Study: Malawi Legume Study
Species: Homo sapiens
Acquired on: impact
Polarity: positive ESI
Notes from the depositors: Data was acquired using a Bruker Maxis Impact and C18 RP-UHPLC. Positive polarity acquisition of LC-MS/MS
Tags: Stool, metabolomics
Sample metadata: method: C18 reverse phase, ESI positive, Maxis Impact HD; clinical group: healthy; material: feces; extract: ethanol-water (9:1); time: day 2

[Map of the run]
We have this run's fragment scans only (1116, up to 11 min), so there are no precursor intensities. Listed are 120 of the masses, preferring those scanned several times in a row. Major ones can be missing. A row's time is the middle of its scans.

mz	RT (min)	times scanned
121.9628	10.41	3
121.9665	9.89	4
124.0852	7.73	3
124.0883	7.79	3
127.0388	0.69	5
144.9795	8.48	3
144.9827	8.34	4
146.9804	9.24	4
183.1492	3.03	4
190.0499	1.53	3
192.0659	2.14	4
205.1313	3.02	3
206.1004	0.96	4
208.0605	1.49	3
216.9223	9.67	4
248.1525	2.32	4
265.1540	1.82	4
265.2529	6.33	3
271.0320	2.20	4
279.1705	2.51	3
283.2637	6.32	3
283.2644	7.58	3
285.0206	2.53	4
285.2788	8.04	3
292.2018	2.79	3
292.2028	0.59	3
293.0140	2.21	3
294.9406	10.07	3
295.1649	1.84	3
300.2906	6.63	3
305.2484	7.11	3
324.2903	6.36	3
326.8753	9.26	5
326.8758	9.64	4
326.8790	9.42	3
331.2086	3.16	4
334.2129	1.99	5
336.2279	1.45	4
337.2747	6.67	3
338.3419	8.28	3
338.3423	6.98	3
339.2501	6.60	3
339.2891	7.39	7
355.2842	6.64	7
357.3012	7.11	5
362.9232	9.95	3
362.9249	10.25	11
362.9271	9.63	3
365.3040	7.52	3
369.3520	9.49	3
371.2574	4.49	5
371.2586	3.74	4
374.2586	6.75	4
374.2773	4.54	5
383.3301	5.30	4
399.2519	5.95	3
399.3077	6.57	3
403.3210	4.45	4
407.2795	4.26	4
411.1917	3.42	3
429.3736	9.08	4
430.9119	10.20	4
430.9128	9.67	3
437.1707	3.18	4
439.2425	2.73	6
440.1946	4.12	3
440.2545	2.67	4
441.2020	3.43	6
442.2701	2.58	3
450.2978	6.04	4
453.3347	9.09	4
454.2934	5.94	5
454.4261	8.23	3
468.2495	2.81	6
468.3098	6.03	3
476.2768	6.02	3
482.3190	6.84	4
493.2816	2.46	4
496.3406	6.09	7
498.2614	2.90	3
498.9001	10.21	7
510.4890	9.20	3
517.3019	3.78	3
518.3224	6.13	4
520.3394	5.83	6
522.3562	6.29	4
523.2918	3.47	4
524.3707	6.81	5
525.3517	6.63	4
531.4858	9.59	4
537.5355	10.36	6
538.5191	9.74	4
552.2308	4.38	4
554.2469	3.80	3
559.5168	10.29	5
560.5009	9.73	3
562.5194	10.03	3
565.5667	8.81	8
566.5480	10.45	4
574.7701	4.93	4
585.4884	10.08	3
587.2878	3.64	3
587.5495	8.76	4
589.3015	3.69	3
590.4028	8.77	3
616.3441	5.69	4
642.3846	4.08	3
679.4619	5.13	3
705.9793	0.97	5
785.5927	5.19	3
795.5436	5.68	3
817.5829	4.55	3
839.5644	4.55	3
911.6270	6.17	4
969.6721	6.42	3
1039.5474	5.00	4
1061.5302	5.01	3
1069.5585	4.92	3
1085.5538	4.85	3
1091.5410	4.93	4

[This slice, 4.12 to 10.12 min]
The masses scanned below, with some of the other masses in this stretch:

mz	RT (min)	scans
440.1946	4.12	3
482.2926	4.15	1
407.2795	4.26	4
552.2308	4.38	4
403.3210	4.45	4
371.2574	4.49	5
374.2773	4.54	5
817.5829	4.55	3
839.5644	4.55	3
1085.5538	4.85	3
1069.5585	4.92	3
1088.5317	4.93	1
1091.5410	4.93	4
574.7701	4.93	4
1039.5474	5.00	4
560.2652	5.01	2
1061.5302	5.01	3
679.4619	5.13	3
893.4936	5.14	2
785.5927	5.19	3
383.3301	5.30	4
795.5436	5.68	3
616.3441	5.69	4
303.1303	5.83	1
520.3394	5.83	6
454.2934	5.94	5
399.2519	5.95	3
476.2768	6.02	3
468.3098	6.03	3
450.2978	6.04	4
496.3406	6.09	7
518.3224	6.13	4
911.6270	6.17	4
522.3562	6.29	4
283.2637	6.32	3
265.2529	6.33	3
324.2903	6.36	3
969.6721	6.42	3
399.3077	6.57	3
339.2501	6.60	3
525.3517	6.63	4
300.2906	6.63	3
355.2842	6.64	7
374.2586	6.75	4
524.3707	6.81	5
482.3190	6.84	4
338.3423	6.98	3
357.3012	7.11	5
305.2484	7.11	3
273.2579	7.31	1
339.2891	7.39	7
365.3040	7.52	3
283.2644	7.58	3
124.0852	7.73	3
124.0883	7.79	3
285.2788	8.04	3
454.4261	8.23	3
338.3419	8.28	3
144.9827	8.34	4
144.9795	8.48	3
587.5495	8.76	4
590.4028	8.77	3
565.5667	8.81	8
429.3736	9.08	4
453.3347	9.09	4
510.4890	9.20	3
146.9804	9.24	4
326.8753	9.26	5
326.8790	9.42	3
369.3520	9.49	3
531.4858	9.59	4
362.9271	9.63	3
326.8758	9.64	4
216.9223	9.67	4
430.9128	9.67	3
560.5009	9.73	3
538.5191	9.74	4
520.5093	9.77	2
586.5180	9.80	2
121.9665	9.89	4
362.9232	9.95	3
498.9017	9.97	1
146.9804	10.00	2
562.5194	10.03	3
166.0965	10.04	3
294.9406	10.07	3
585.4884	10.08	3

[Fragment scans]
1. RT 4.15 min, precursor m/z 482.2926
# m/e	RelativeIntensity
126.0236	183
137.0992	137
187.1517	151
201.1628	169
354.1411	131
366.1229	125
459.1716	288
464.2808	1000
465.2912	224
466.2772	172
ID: Precursor loses H2O to 464.2808. No confident formula. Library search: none.

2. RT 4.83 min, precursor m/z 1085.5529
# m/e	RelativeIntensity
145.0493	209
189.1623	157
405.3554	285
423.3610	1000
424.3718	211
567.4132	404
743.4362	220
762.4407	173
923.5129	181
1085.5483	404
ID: The ion is C54H85O22+. (p = 0.91).
Chance of each structure:
CC1=C(O)C(=O)CC(OC2CC(C)(C)CC3C4=CCC5C6(C)CCC(OC7OC(C(=O)O)C(O)C(O)C7OC7OC(CO)C(O)C(O)C7OC7OC(CO)C(O)C(O)C7O)C(C)(CO)C6CCC5(C)C4(C)CCC23C)O1 as [M+H]+: 0.39
CC1=C(O)C(=O)CC(OC23CCC(C)(C)CC2C2=CCC4C5(C)CCC(OC6OC(C(=O)O)C(O)C(O)C6OC6OC(CO)C(O)C(O)C6OC6OC(CO)C(O)C(O)C6O)C(C)(CO)C5CCC4(C)C2(C)CC3C)O1 as [M+H]+: 0.09
CC1OC(OC2C(OC3C(OC4CCC5(C)C(CCC6(C)C5CC=C5C7CC(C)(C)CCC7(C(=O)OC7OC(CO)C(O)C(O)C7O)CCC56C)C4(C)C)OC(C(=O)O)C(O)C3O)OC(CO)C(O)C2O)C(O)C(O)C1O as [M+H-H2O]+: 0.04
Cyaonoside A, CC1OC(OC2C(O)C(C(=O)O)OC(OC3CCC4(C)C(CCC5(C)C4CC=C4C6CC(C)(C)CCC6(C(=O)OC6OC(CO)C(O)C(O)C6O)CCC45C)C3(C)C)C2OC2OC(CO)C(O)C(O)C2O)C(O)C(O)C1O as [M+H-H2O]+: 0.04
something else: 0.44
Peaks:
145.0493 = C6H9O4+
405.3554 = C23H49O5+
423.3610 = C30H47O+
424.3718 = C30H48O+•
743.4362 = C42H63O11+
762.4407 = C38H66O15+•
923.5129 = C52H75O14+
1085.5483 = precursor

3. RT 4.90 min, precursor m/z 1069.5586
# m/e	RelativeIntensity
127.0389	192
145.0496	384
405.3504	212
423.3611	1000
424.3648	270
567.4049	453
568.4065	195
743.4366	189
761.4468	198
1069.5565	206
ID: [M+H]+ of C54H84O21; a weak lead is Soyasaponin bg, CC1=C(O)C(=O)CC(OC2CC(C)(C)CC3C4=CCC5C6(C)CCC(OC7OC(C(=O)O)C(O)C(O)C7OC7OC(CO)C(O)C(O)C7OC7OC(C)C(O)C(O)C7O)C(C)(CO)C6CCC5(C)C4(C)CCC23C)O1 or something close to it. (p = 0.69).
Peaks:
127.0389 = C6H7O3+
145.0496 = C6H9O4+
405.3504 = C30H45+
423.3611 = C30H47O+
743.4366 = C42H63O11+
761.4468 = C42H65O12+
1069.5565 = precursor

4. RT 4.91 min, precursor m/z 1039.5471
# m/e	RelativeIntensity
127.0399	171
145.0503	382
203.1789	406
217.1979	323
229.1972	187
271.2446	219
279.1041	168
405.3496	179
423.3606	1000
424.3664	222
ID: [M+H]+ of C53H82O20; a weak lead is 3-Rha(1-2)Ara(1-2)GluA-22-DDMP Soyasaponenol B (NMR), CC1=C(O)C(=O)CC(OC2CC(C)(C)CC3C4=CCC5C6(C)CCC(OC7OC(C(=O)O)C(O)C(O)C7OC7OCC(O)C(O)C7OC7OC(C)C(O)C(O)C7O)C(C)(CO)C6CCC5(C)C4(C)CCC23C)O1 or something close to it. This scan alone may not settle the call. (p = 0.55).
Chance of each structure for C53H82O20 [M+H]+:
3-Rha(1-2)Ara(1-2)GluA-22-DDMP Soyasaponenol B (NMR), CC1=C(O)C(=O)CC(OC2CC(C)(C)CC3C4=CCC5C6(C)CCC(OC7OC(C(=O)O)C(O)C(O)C7OC7OCC(O)C(O)C7OC7OC(C)C(O)C(O)C7O)C(C)(CO)C6CCC5(C)C4(C)CCC23C)O1: 0.30
something else: 0.70
Peaks:
127.0399 = C6H7O3+
145.0503 = C6H9O4+
203.1789 = C15H23+
405.3496 = C30H45+
423.3606 = C30H47O+

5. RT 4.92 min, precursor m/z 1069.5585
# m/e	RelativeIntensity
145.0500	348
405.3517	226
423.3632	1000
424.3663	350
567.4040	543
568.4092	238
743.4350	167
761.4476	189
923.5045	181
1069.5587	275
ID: [M+H]+ of C54H84O21; a weak lead is Soyasaponin bg, CC1=C(O)C(=O)CC(OC2CC(C)(C)CC3C4=CCC5C6(C)CCC(OC7OC(C(=O)O)C(O)C(O)C7OC7OC(CO)C(O)C(O)C7OC7OC(C)C(O)C(O)C7O)C(C)(CO)C6CCC5(C)C4(C)CCC23C)O1 or something close to it. (p = 0.69).
Peaks:
145.0500 = C6H9O4+
405.3517 = C30H45+
423.3632 = C30H47O+
743.4350 = C42H63O11+
761.4476 = C42H65O12+
923.5045 = C48H75O17+ (C6H10O4 lost)
1069.5587 = precursor

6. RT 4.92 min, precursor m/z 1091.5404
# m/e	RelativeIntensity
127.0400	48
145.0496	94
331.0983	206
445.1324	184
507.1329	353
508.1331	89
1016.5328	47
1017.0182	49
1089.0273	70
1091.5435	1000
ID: Elutes with scan 3, and together they fit one molecule, C54H84O21, as [M+H]+ there and [M+Na]+ here. [M+Na]+ of C54H84O21; probably Soyasaponin bg, CC1=C(O)C(=O)CC(OC2CC(C)(C)CC3C4=CCC5C6(C)CCC(OC7OC(C(=O)O)C(O)C(O)C7OC7OC(CO)C(O)C(O)C7OC7OC(C)C(O)C(O)C7O)C(C)(CO)C6CCC5(C)C4(C)CCC23C)O1 or a near isomer. (p = 0.82).
Peaks:
145.0496 = C6H9O4+
1091.5435 = precursor

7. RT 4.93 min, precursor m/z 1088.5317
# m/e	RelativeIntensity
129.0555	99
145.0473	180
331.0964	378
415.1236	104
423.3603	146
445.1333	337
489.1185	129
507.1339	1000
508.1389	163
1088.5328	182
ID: Low-mass fragments fit 129.0555 C6H9O3+. No confident formula. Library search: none.

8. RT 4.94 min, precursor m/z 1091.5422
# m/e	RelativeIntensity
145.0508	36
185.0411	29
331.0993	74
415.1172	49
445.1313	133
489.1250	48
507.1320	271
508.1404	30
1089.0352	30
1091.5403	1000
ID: Elutes with scan 3, and together they fit one molecule, C54H84O21, as [M+H]+ there and [M+Na]+ here. [M+Na]+ of C54H84O21; probably Soyasaponin bg, CC1=C(O)C(=O)CC(OC2CC(C)(C)CC3C4=CCC5C6(C)CCC(OC7OC(C(=O)O)C(O)C(O)C7OC7OC(CO)C(O)C(O)C7OC7OC(C)C(O)C(O)C7O)C(C)(CO)C6CCC5(C)C4(C)CCC23C)O1 or a near isomer. (p = 0.82).
Peaks:
185.0411 = C6H10NaO5+
331.0993 = C12H20NaO9+
445.1313 = C17H26NaO12+
1091.5403 = precursor

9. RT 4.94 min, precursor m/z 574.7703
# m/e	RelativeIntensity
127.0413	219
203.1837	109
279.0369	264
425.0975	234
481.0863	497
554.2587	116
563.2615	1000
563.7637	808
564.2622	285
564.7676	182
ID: No confident formula. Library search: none.

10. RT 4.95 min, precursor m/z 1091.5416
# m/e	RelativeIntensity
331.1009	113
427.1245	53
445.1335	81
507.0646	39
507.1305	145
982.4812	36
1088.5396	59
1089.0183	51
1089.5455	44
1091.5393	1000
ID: Appears at about the same time as scan 3, and the two masses fit one molecule, C54H84O21, as [M+H]+ there and [M+Na]+ here. [M+Na]+ of C54H84O21; probably Soyasaponin bg, CC1=C(O)C(=O)CC(OC2CC(C)(C)CC3C4=CCC5C6(C)CCC(OC7OC(C(=O)O)C(O)C(O)C7OC7OC(CO)C(O)C(O)C7OC7OC(C)C(O)C(O)C7O)C(C)(CO)C6CCC5(C)C4(C)CCC23C)O1 or a near isomer. (p = 0.82).
Peaks:
427.1245 = C19H23O11+
982.4812 = C49H74O20+•
1091.5393 = precursor

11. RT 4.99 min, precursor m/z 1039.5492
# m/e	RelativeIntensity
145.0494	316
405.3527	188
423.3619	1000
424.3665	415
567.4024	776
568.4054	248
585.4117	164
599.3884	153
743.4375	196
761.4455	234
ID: [M+H]+ of C53H82O20; probably 3-Rha(1-2)Ara(1-2)GluA-22-DDMP Soyasaponenol B (NMR), CC1=C(O)C(=O)CC(OC2CC(C)(C)CC3C4=CCC5C6(C)CCC(OC7OC(C(=O)O)C(O)C(O)C7OC7OCC(O)C(O)C7OC7OC(C)C(O)C(O)C7O)C(C)(CO)C6CCC5(C)C4(C)CCC23C)O1 or a near isomer. (p = 0.81). Class: Organooxygen compounds.
Peaks:
145.0494 = C6H9O4+
405.3527 = C30H45+
423.3619 = C30H47O+
743.4375 = C42H63O11+
761.4455 = C42H65O12+

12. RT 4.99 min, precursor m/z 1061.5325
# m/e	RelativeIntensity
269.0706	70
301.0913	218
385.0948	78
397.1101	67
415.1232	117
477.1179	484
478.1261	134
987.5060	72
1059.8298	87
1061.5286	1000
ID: Elutes with scan 11, and the two masses fit one molecule, C53H82O20, as [M+H]+ there and [M+Na]+ here. The ion is then C53H82NaO20+.
Chance of each structure for C53H82O20 [M+Na]+:
3-Rha(1-2)Ara(1-2)GluA-22-DDMP Soyasaponenol B (NMR), CC1=C(O)C(=O)CC(OC2CC(C)(C)CC3C4=CCC5C6(C)CCC(OC7OC(C(=O)O)C(O)C(O)C7OC7OCC(O)C(O)C7OC7OC(C)C(O)C(O)C7O)C(C)(CO)C6CCC5(C)C4(C)CCC23C)O1: 0.18
something else: 0.82
Peaks:
301.0913 = C13H17O8+
385.0948 = C11H22NaO13+
397.1101 = C16H22NaO10+
1061.5286 = precursor

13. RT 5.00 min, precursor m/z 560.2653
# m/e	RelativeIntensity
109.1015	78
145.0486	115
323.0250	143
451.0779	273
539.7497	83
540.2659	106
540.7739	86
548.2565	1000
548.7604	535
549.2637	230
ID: Low-mass fragments fit 109.1015 C8H13+. No confident formula. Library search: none.

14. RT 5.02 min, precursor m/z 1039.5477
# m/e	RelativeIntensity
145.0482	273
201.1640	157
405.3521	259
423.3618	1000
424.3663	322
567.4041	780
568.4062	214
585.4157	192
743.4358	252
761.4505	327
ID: [M+H]+ of C53H82O20; probably 3-Rha(1-2)Ara(1-2)GluA-22-DDMP Soyasaponenol B (NMR), CC1=C(O)C(=O)CC(OC2CC(C)(C)CC3C4=CCC5C6(C)CCC(OC7OC(C(=O)O)C(O)C(O)C7OC7OCC(O)C(O)C7OC7OC(C)C(O)C(O)C7O)C(C)(CO)C6CCC5(C)C4(C)CCC23C)O1 or a near isomer. (p = 0.81).
Peaks:
201.1640 = C15H21+
405.3521 = C30H45+
423.3618 = C30H47O+
585.4157 = C36H57O6+
743.4358 = C42H63O11+

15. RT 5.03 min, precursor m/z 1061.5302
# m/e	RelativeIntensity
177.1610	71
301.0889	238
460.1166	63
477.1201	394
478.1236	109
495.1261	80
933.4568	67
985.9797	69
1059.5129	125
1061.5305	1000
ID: Elutes with scan 11, and together they fit one molecule, C53H82O20, as [M+H]+ there and [M+Na]+ here. So this ion is probably C53H82NaO20+.
Chance of each structure for C53H82O20 [M+Na]+:
3-Rha(1-2)Ara(1-2)GluA-22-DDMP Soyasaponenol B (NMR), CC1=C(O)C(=O)CC(OC2CC(C)(C)CC3C4=CCC5C6(C)CCC(OC7OC(C(=O)O)C(O)C(O)C7OC7OCC(O)C(O)C7OC7OC(C)C(O)C(O)C7O)C(C)(CO)C6CCC5(C)C4(C)CCC23C)O1: 0.23
something else: 0.77
Peaks:
301.0889 = C11H18NaO8+
1061.5305 = precursor

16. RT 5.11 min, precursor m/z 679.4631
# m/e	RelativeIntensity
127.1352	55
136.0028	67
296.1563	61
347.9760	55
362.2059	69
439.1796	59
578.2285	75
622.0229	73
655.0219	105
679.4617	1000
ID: Best ion formula, uncertain: C33H68NaO12+. This ion alone may not settle the call.

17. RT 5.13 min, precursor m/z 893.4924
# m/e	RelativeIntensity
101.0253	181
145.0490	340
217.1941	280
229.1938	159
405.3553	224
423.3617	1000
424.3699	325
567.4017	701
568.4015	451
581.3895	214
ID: The ion is C47H73O16+. (p = 0.90).
Chance of each structure for C47H72O16 [M+H]+:
Soyasaponin gamma-A, CC1=C(O)C(=O)CC(OC2CC(C)(C)CC3C4=CCC5C6(C)CCC(OC7OC(C(=O)O)C(O)C(O)C7OC7OCC(O)C(O)C7O)C(C)(CO)C6CCC5(C)C4(C)CCC23C)O1: 0.21
something else: 0.79
Peaks:
145.0490 = C6H9O4+
217.1941 = C16H25+
423.3617 = C30H47O+
424.3699 = C30H48O+•
567.4017 = C36H55O5+
581.3895 = C29H57O11+

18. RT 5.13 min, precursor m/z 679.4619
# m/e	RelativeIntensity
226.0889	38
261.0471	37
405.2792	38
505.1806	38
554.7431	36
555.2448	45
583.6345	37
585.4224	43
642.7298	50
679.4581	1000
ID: Best ion formula, uncertain: C33H68NaO12+. This ion alone may not settle the call.

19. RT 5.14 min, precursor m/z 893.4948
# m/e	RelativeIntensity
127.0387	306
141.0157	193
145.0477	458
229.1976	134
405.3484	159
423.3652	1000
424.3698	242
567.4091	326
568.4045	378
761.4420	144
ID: Best ion formula, uncertain: C47H73O16+. This scan alone may not settle the call.

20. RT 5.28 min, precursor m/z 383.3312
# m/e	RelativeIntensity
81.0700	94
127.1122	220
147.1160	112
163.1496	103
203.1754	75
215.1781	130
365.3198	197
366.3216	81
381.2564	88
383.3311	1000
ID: The ion is C27H43O+.

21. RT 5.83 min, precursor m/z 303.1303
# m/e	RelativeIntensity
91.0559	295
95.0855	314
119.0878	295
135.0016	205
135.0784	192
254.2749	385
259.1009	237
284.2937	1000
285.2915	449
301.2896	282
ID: Low-mass fragments fit 95.0855 C7H11+. No confident formula. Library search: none.

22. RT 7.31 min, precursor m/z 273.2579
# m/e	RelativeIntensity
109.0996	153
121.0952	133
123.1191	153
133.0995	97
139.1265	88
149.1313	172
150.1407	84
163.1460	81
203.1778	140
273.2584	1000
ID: Best ion formula, uncertain: C20H33+.

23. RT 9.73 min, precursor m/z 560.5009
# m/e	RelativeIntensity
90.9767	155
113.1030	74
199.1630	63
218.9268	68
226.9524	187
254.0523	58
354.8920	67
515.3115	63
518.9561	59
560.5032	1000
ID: Best ion formula, uncertain: C36H66NO3+. This scan alone may not settle the call.

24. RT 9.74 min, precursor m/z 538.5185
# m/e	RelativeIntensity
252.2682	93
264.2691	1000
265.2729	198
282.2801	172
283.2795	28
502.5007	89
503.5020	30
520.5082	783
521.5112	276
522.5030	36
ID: Cer 18:1;O2/16:0, C34H67NO3, [M+H]+; ceramide by its class-specific fragments.
Peaks:
252.2682 = C17H34N+
264.2691 = C18H34N+
282.2801 = C18H36NO+
502.5007 = C34H64NO+ (2 H2O lost)
520.5082 = C34H66NO2+ (H2O lost)

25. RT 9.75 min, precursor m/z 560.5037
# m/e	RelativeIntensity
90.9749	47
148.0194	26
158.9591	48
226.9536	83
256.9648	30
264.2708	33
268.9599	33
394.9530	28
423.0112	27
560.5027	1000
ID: Appears at about the same time as scan 24, and together they fit one molecule, C34H67NO3, as [M+H]+ there and [M+Na]+ here. Without that clue: Best ion formula, uncertain: C36H66NO3+. This scan alone may not settle the call.

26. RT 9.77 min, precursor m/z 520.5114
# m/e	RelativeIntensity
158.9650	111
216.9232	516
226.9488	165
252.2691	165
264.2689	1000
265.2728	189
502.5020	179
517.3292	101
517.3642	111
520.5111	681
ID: Best ion formula, uncertain: C34H66NO2+.

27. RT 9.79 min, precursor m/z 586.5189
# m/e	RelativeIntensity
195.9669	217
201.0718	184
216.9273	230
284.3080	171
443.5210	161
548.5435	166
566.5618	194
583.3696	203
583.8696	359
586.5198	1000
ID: The ion is C36H69NNaO3+. This ion alone may not settle the call. Much of the strong signal is not assigned to this ion.

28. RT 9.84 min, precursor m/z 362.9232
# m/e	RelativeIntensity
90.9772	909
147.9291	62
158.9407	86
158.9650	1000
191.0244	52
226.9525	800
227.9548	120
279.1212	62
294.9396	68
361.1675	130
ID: Likely salt cluster ion. (p = 0.80)

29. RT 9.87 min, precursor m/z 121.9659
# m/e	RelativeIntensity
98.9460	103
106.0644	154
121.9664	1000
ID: Likely inorganic or metal-containing ion. This scan alone may not settle the call. (p = 0.75)

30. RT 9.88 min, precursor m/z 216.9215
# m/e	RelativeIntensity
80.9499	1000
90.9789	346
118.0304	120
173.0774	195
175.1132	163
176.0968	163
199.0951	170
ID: Likely inorganic or metal-containing ion. (p = 0.80)

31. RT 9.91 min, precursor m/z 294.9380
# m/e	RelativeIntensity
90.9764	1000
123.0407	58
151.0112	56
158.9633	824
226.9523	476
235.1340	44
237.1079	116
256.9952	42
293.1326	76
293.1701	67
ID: Likely salt cluster ion. (p = 0.80)

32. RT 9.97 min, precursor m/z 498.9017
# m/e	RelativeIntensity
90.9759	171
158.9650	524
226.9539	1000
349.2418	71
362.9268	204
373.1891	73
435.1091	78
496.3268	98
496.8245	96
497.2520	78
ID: Likely salt cluster ion. This scan alone may not settle the call. (p = 0.78)

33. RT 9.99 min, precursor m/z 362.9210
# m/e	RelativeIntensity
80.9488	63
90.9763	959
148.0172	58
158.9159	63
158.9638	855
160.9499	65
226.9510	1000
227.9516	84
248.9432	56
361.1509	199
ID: Likely inorganic or metal-containing ion. (p = 0.80)

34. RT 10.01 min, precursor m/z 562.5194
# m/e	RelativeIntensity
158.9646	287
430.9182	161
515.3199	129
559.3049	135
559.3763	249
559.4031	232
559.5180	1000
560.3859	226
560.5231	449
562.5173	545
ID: The ion is C36H68NO3+. This scan alone may not settle the call. Much of the strong signal is not assigned to this ion.

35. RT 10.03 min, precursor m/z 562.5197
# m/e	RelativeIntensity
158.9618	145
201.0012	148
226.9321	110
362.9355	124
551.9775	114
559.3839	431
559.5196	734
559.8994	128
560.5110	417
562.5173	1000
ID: The ion is C36H68NO3+. This scan alone may not settle the call. Much of the strong signal is not assigned to this ion.

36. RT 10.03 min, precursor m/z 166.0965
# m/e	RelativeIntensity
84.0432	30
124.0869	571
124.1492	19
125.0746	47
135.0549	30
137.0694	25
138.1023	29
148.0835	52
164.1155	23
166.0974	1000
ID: Precursor loses C2H2O to 124.0869. Low-mass fragments fit 138.1023 C7H12N3+, 124.0869 C6H10N3+. No confident formula. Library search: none.

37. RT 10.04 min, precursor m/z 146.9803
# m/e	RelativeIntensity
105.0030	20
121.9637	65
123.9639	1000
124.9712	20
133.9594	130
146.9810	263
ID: Likely inorganic or metal-containing ion. (p = 0.80)

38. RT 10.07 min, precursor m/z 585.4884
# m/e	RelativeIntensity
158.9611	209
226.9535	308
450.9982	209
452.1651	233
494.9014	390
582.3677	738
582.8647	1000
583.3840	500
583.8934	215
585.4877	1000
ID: Best ion formula, uncertain: C36H66NaO4+. This scan alone may not settle the call. Much of the strong signal is not assigned to this ion.

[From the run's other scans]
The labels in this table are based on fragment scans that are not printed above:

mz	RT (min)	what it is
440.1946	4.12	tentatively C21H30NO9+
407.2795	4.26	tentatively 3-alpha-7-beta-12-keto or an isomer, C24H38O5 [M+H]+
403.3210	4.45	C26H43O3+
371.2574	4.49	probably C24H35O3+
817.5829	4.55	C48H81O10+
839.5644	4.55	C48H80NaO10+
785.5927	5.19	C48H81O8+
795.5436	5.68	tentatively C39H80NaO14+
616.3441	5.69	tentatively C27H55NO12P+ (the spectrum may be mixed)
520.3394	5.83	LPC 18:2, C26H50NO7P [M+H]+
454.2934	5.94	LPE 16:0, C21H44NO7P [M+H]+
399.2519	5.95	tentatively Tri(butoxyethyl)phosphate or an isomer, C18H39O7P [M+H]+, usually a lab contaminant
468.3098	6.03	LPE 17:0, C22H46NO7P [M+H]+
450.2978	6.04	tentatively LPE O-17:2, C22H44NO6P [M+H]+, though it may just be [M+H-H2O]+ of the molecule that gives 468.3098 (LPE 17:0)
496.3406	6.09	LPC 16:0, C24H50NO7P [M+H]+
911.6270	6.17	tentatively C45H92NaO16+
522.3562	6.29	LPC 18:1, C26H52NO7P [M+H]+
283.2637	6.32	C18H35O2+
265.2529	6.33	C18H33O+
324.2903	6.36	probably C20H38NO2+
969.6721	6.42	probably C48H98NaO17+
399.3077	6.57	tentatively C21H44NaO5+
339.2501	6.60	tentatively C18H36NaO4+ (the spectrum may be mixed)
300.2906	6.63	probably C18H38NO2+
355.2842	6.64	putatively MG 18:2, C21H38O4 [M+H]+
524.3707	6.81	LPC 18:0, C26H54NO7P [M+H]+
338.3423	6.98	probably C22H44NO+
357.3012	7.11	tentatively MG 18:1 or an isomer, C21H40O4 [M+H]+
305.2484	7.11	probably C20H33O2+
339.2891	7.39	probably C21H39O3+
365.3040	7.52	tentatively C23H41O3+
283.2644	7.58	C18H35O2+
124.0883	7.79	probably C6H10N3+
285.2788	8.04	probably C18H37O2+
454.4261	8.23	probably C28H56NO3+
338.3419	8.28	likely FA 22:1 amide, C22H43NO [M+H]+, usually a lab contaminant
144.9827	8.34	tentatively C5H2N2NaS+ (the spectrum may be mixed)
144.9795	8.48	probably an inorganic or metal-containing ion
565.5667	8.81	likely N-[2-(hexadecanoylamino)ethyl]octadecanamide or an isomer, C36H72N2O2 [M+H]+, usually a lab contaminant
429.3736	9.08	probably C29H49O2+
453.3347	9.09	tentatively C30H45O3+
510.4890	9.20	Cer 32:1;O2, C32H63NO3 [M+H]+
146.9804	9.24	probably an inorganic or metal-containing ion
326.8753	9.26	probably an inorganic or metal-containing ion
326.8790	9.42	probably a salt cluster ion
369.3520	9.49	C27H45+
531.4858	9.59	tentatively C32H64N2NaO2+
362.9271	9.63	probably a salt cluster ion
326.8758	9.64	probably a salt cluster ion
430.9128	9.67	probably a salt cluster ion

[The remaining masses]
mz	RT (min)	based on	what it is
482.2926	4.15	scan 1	unknown
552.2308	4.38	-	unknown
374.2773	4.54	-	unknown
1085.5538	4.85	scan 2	C54H85O22+
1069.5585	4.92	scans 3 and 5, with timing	probably [M+H]+ of the molecule that gives 1091.5410 (likely Soyasaponin bg or an isomer)
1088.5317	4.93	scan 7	unknown
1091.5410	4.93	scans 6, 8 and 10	likely Soyasaponin bg or an isomer, C54H84O21 [M+Na]+
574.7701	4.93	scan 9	unknown
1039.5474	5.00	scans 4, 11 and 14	likely 3-Rha(1-2)Ara(1-2)GluA-22-DDMP Soyasaponenol B (NMR) or an isomer, C53H82O20 [M+H]+
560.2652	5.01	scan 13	unknown
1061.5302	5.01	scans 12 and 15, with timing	probably [M+Na]+ of the molecule that gives 1039.5474 (C53H82O20)
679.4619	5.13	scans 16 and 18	tentatively C33H68NaO12+
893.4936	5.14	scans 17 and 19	C47H73O16+
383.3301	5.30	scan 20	probably C27H43O+
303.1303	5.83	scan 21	unknown
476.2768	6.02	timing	probably [M+Na]+ of the molecule that gives 454.2934 (LPE 16:0)
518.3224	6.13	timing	probably [M+Na]+ of the molecule that gives 496.3406 (LPC 16:0)
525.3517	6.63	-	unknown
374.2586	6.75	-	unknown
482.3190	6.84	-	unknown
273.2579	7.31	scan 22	tentatively C20H33+
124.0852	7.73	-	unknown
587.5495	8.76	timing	probably [M+Na]+ of the molecule that gives 565.5667 (likely N-[2-(hexadecanoylamino)ethyl]octadecanamide or an isomer), usually a lab contaminant
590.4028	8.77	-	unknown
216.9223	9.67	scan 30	probably an inorganic or metal-containing ion
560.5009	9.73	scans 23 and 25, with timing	tentatively C36H66NO3+, though it may just be [M+Na]+ of the molecule that gives 538.5191 (Cer 18:1;O2/16:0)
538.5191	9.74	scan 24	Cer 18:1;O2/16:0, C34H67NO3 [M+H]+
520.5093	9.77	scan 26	tentatively C34H66NO2+
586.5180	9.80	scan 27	probably C36H69NNaO3+ (the spectrum may be mixed)
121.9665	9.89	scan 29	probably an inorganic or metal-containing ion
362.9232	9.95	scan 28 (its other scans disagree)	probably a salt cluster ion
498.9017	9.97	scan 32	probably a salt cluster ion
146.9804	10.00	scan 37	probably an inorganic or metal-containing ion
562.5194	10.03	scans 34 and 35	probably C36H68NO3+ (the spectrum may be mixed)
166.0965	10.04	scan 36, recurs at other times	unknown (perhaps background, or a peak's tail)
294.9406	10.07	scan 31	probably a salt cluster ion
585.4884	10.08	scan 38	tentatively C36H66NaO4+ (the spectrum may be mixed)

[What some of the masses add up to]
- At 4.93 min, 2 masses probably come from one molecule, likely Soyasaponin bg or an isomer (C54H84O21): 1091.5410 [M+Na]+ and 1069.5585 [M+H]+.
- At 5.00 min, 2 masses probably come from one molecule, likely 3-Rha(1-2)Ara(1-2)GluA-22-DDMP Soyasaponenol B (NMR) or an isomer (C53H82O20): 1039.5474 [M+H]+ and 1061.5302 [M+Na]+.
- At 5.94 min, 2 masses probably come from one molecule, LPE 16:0 (C21H44NO7P): 454.2934 [M+H]+ and 476.2768 [M+Na]+.
- At 6.09 min, 2 masses probably come from one molecule, LPC 16:0 (C24H50NO7P): 496.3406 [M+H]+ and 518.3224 [M+Na]+.
- At 8.81 min, 2 masses probably come from one molecule, likely N-[2-(hexadecanoylamino)ethyl]octadecanamide or an isomer (C36H72N2O2), usually a lab contaminant: 565.5667 [M+H]+ and 587.5495 [M+Na]+.